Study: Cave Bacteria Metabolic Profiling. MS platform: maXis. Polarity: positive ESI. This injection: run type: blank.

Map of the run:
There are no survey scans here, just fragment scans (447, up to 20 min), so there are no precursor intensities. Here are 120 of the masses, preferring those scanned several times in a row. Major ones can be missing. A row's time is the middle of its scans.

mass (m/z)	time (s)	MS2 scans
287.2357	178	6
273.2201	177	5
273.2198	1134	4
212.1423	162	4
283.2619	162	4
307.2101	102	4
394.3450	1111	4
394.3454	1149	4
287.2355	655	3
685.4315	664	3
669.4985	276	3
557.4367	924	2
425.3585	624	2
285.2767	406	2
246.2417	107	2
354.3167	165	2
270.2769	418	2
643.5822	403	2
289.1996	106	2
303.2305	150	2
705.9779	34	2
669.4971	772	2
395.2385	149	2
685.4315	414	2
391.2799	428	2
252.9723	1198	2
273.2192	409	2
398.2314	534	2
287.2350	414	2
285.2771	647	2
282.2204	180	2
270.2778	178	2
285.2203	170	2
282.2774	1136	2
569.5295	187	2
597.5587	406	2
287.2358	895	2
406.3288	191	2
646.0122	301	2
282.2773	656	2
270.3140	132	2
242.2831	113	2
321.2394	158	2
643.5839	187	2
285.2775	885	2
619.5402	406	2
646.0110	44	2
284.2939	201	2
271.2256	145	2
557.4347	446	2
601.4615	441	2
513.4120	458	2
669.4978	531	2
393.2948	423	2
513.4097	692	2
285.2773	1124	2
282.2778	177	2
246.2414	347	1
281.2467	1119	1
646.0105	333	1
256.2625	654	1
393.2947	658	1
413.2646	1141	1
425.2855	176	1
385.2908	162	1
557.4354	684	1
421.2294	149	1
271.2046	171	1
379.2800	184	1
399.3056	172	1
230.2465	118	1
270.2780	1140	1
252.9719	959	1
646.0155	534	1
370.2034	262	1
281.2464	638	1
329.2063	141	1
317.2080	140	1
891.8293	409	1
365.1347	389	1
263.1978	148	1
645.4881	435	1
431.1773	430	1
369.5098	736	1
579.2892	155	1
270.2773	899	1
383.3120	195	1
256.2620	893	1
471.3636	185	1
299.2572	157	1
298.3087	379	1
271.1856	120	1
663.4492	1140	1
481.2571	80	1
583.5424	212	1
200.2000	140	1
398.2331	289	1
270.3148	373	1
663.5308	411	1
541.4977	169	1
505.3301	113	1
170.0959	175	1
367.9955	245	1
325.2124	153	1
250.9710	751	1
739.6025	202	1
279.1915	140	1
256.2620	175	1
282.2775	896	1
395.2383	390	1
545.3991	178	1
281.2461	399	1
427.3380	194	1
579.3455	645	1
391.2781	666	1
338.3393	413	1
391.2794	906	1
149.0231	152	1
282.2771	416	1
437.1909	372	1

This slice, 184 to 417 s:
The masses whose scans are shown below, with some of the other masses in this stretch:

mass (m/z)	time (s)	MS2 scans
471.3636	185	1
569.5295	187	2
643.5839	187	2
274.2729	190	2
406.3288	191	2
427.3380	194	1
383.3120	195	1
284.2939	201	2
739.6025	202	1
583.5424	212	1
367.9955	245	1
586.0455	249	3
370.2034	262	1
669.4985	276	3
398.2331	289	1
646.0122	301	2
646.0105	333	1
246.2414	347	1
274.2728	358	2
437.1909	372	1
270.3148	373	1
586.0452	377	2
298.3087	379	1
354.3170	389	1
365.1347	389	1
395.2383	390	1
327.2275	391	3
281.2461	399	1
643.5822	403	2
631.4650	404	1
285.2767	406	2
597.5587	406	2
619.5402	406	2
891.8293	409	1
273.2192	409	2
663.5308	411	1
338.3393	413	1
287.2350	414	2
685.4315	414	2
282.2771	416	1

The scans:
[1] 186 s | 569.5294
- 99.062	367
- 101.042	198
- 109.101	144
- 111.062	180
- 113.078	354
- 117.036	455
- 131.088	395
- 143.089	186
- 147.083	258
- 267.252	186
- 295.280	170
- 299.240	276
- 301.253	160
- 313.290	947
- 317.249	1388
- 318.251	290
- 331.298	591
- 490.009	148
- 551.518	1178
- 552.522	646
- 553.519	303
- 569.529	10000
Precursor loses H2O to 551.518. Tentative formulas, best first: C39H69O2+ 0.93. If right, neutral C39H68O2, [M+H]+. Assuming C39H69O2+: peaks explained: 551.518 C39H67O+, 331.298 C23H39O+, 317.249 C21H33O2+, 313.290 C23H37+, 301.253 C21H33O+, 299.240 C21H31O+, 109.101 C8H13+. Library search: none.

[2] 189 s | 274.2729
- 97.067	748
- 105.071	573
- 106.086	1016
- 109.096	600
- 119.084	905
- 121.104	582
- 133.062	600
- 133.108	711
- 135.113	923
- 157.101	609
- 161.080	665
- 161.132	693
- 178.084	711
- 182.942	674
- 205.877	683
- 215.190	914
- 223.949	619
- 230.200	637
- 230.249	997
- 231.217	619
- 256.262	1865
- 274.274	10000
Ion formula probably C16H36NO2+.

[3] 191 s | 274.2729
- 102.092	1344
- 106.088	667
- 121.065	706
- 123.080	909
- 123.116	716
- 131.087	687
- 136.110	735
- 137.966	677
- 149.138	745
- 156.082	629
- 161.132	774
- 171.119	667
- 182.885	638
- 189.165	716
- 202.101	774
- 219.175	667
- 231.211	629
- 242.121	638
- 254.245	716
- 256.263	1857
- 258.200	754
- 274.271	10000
Ion formula probably C16H36NO2+.

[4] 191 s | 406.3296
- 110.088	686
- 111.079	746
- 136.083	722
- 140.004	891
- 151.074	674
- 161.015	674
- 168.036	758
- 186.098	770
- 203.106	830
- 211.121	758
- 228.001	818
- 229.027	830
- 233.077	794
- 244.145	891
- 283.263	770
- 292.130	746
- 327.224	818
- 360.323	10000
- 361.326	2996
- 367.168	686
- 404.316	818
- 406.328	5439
Ion formula probably C25H44NO3+. Confidence 0.58.
Peak formulas, by exact mass:
  406.328 C25H44NO3+ precursor
  360.323 C24H42NO+ (CH2O2 lost)
  283.263 C18H35O2+
  203.106 C13H15O2+
  151.074 C9H11O2+
  111.079 C7H11O+

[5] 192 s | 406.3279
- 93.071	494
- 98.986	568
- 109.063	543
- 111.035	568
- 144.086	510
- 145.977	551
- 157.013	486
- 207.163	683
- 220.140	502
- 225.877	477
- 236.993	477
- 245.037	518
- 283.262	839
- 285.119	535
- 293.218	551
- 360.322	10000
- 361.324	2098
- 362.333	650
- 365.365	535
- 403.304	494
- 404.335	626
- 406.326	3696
Precursor loses CH2O2 to 360.322. Tentative formulas, best first: C20H44N3O5+ 0.09. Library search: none.

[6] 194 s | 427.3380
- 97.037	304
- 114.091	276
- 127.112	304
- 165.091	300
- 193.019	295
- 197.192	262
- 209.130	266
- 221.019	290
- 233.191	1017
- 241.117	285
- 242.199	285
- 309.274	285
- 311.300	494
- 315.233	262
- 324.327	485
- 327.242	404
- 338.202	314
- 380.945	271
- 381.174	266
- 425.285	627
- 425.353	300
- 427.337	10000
Formula: undetermined. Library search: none.

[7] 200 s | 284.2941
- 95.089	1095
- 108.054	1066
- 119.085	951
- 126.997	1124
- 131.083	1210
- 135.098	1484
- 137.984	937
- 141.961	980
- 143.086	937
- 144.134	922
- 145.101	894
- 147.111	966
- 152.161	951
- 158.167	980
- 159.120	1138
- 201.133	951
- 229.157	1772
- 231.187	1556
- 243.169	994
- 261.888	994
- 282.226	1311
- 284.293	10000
Ion formula probably C18H38NO+.

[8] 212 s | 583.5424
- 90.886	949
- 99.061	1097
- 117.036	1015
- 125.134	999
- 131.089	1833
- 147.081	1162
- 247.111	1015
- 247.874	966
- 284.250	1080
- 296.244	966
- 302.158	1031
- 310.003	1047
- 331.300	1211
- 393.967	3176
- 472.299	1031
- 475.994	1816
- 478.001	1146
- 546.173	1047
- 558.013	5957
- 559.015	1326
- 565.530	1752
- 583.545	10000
Precursor loses H2O to 565.530. Small ions: 125.134 C9H17+. Formula: undetermined. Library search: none.

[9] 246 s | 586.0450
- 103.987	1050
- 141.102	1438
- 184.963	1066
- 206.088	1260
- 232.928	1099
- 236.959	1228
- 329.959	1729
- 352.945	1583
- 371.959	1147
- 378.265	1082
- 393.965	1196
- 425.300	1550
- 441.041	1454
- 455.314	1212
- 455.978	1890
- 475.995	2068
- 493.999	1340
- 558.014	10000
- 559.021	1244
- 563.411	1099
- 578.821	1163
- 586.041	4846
Precursor loses C2H4 to 558.014. Tentative formulas, best first: C15H23N3NaO16P2+ 0.16. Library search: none.

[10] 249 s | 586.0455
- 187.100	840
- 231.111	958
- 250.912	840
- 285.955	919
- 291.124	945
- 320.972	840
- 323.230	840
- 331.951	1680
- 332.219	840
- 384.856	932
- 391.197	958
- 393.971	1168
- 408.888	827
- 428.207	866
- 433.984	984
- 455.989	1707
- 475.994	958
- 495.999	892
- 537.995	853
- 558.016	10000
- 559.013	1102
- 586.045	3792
Precursor loses C2H4 to 558.016. Tentative formulas, best first: C15H23N3NaO16P2+ 0.83. If right, neutral C15H23N3O16P2, [M+Na]+. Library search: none.

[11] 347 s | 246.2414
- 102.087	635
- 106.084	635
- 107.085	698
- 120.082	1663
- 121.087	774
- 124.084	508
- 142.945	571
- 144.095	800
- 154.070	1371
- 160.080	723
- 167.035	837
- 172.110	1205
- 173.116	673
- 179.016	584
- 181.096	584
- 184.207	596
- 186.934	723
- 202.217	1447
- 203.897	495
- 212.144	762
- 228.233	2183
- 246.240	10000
Ion formula probably C14H32NO2+.

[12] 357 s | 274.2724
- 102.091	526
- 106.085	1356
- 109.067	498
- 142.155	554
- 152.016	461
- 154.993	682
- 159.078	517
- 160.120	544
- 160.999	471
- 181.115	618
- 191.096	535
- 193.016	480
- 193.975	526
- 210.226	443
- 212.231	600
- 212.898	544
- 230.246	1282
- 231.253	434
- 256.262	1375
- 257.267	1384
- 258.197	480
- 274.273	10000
Ion formula probably C16H36NO2+.

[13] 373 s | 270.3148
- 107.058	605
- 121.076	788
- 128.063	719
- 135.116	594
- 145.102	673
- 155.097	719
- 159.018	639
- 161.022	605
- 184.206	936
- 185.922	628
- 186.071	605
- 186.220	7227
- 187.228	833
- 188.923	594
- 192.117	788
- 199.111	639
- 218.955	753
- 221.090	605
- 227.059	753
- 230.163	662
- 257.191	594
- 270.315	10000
The ion is C18H40N+. Confidence 0.93. Class: Organonitrogen compounds.
Peak formulas, by exact mass:
  270.315 C18H40N+ precursor
  186.220 C12H28N+ (C6H12 lost)
  184.206 C12H26N+ (C6H14 lost)

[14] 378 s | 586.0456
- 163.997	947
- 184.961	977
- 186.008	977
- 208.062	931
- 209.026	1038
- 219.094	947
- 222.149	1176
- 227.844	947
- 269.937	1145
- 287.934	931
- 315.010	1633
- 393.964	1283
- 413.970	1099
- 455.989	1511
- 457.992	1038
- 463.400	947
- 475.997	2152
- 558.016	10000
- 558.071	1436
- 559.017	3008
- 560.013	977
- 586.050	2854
Precursor loses C2H4 to 558.016. Tentative formulas, best first: C15H23N3NaO16P2+ 0.09. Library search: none.

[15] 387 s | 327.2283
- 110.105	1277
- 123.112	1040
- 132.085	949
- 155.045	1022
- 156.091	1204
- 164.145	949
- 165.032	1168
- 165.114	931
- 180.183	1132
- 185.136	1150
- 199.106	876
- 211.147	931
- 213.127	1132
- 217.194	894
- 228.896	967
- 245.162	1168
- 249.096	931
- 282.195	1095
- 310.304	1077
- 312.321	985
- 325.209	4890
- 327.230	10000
Small ions: 164.145 C11H18N+. Tentative formulas, best first: C17H31N2O4+ 0.19. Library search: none.

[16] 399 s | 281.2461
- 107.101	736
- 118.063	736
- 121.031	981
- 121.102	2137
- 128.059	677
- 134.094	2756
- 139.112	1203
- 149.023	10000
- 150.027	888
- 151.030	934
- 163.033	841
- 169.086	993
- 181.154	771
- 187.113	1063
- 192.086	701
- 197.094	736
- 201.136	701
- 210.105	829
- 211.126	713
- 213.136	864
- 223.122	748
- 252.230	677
Small ions: 121.102 C9H13+. Formula: undetermined. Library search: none.

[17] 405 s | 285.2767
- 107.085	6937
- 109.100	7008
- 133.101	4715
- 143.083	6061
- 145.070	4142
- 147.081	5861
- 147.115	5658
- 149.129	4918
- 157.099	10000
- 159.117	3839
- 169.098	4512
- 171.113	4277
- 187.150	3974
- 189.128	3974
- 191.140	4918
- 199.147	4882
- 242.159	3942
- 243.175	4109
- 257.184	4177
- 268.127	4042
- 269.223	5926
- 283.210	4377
Ion formula probably C18H37O2+. A better scan would help confirm this. Some main peaks are unassigned, so the spectrum may be mixed.

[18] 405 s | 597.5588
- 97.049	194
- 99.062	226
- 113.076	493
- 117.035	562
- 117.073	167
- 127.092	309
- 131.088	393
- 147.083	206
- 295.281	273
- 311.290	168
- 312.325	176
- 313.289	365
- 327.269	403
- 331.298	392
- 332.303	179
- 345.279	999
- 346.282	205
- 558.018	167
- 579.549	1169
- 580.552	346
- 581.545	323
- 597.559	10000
Precursor loses H2O to 579.549. Tentative formulas, best first: C36H73N2O4+ 0.63. If right, neutral C36H72N2O4, [M+H]+. Assuming C36H73N2O4+: fragment formulas: 579.549 C36H71N2O3+, 345.279 C18H37N2O4+, 331.298 C18H39N2O3+, 327.269 C23H35O+, 313.289 C23H37+, 312.325 C20H42NO+, 117.035 C8H5O+. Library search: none.

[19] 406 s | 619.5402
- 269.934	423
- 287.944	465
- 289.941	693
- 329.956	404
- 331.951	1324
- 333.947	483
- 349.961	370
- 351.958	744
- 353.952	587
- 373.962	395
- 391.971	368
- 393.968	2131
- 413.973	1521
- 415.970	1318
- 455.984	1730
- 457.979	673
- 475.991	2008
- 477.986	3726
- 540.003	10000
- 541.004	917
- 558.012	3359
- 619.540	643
Reads as inorganic or metal-containing ion. Confidence 0.80.

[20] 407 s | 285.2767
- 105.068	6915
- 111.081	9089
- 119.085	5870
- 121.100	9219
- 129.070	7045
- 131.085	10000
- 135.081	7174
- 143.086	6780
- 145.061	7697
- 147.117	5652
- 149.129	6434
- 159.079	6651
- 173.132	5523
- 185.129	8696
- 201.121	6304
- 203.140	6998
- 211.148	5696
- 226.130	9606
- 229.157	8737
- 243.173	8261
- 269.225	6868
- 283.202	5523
Ion formula probably C18H37O2+. A better scan would help confirm this. Some main peaks are unassigned, so the spectrum may be mixed.

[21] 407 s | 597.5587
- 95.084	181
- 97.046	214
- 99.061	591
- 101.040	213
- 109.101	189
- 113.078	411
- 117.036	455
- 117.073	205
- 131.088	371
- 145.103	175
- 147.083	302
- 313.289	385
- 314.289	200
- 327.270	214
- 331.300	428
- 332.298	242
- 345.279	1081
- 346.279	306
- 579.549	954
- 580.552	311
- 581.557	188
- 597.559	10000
Precursor loses H2O to 579.549. Formula: undetermined. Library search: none.

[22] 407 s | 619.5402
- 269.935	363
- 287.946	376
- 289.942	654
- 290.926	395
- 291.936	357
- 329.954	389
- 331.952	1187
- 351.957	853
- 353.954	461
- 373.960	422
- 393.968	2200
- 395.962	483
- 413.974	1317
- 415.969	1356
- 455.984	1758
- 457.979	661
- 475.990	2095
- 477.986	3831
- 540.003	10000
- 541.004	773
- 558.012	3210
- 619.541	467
Reads as inorganic or metal-containing ion. Confidence 0.80.

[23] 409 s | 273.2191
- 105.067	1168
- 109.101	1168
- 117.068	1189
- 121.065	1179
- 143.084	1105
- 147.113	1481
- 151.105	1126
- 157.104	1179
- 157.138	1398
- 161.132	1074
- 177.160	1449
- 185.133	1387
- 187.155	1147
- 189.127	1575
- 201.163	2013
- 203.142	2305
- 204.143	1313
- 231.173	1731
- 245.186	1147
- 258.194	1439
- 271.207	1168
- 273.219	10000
Ion formula probably C19H29O+. A better scan would help confirm this.

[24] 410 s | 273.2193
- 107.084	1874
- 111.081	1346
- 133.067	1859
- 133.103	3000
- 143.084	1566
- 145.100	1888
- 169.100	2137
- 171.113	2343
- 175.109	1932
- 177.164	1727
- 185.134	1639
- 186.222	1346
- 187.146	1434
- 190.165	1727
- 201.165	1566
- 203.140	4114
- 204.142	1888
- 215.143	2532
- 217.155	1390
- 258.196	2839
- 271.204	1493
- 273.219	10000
Ion formula probably C19H29O+. A better scan would help confirm this.

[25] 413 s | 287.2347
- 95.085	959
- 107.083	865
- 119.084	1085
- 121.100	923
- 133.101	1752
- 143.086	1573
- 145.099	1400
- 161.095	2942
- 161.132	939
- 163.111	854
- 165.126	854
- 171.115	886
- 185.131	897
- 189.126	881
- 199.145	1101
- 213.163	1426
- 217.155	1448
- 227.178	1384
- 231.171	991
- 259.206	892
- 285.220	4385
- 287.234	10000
The ion is C20H31O+. A better scan would help confirm this. Confidence 0.98.
Peak formulas, by exact mass:
  287.234 C20H31O+ precursor
  259.206 C18H27O+ (C2H4 lost)
  227.178 C17H23+ (C3H8O lost)
  213.163 C16H21+ (C4H10O lost)
  189.126 C13H17O+ (C7H14 lost)
  185.131 C14H17+
  171.115 C13H15+
  165.126 C11H17O+
  163.111 C11H15O+
  161.132 C12H17+
  161.095 C11H13O+
  145.099 C11H13+
  143.086 C11H11+
  133.101 C10H13+
  121.100 C9H13+
  95.085 C7H11+

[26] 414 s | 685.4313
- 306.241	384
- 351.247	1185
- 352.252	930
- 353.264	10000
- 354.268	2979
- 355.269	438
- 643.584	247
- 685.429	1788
Ion formula probably C42H63NaO4P+. Another ion of the same compound would help confirm this.

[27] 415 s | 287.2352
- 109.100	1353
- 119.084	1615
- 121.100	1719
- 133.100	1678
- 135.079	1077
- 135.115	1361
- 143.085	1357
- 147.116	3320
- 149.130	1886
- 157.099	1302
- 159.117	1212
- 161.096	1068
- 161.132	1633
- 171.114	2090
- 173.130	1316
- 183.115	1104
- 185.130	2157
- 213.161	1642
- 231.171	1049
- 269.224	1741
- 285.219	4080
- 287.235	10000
The ion is C20H31O+. Confidence 1.00.
Peak formulas, by exact mass:
  287.235 C20H31O+ precursor
  269.224 C20H29+ (H2O lost)
  161.132 C12H17+
  161.096 C11H13O+
  159.117 C12H15+
  147.116 C11H15+
  143.085 C11H11+
  135.079 C9H11O+
  133.100 C10H13+
  121.100 C9H13+
  119.084 C9H11+
  109.100 C8H13+

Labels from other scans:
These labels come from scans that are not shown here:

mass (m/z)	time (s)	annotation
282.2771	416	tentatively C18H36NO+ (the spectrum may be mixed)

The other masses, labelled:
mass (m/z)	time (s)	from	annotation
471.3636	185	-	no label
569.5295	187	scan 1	no label
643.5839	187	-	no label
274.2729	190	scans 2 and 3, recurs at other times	tentatively C16H36NO2+ (perhaps background, or a peak's tail)
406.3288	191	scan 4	tentatively C25H44NO3+
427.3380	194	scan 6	no label
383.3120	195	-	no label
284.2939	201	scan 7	tentatively C18H38NO+
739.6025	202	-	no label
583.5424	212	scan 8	no label
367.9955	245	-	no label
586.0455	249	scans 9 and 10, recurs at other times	no label (perhaps background, or a peak's tail)
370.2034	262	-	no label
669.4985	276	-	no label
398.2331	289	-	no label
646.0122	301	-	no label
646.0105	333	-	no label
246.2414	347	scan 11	tentatively C14H32NO2+
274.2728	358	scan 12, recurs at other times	tentatively C16H36NO2+ (perhaps background, or a peak's tail)
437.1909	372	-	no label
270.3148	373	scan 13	C18H40N+
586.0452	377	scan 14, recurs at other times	no label (perhaps background, or a peak's tail)
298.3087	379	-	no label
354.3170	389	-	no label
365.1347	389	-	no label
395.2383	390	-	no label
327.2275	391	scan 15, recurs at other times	no label (perhaps background, or a peak's tail)
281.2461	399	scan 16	no label
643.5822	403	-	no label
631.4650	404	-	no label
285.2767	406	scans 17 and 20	tentatively C18H37O2+ (the spectrum may be mixed)
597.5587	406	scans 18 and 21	no label
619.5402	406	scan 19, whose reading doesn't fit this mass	no label
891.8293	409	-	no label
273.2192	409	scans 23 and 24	tentatively C19H29O+
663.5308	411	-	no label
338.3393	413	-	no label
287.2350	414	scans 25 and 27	probably C20H31O+
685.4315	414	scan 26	tentatively C42H63NaO4P+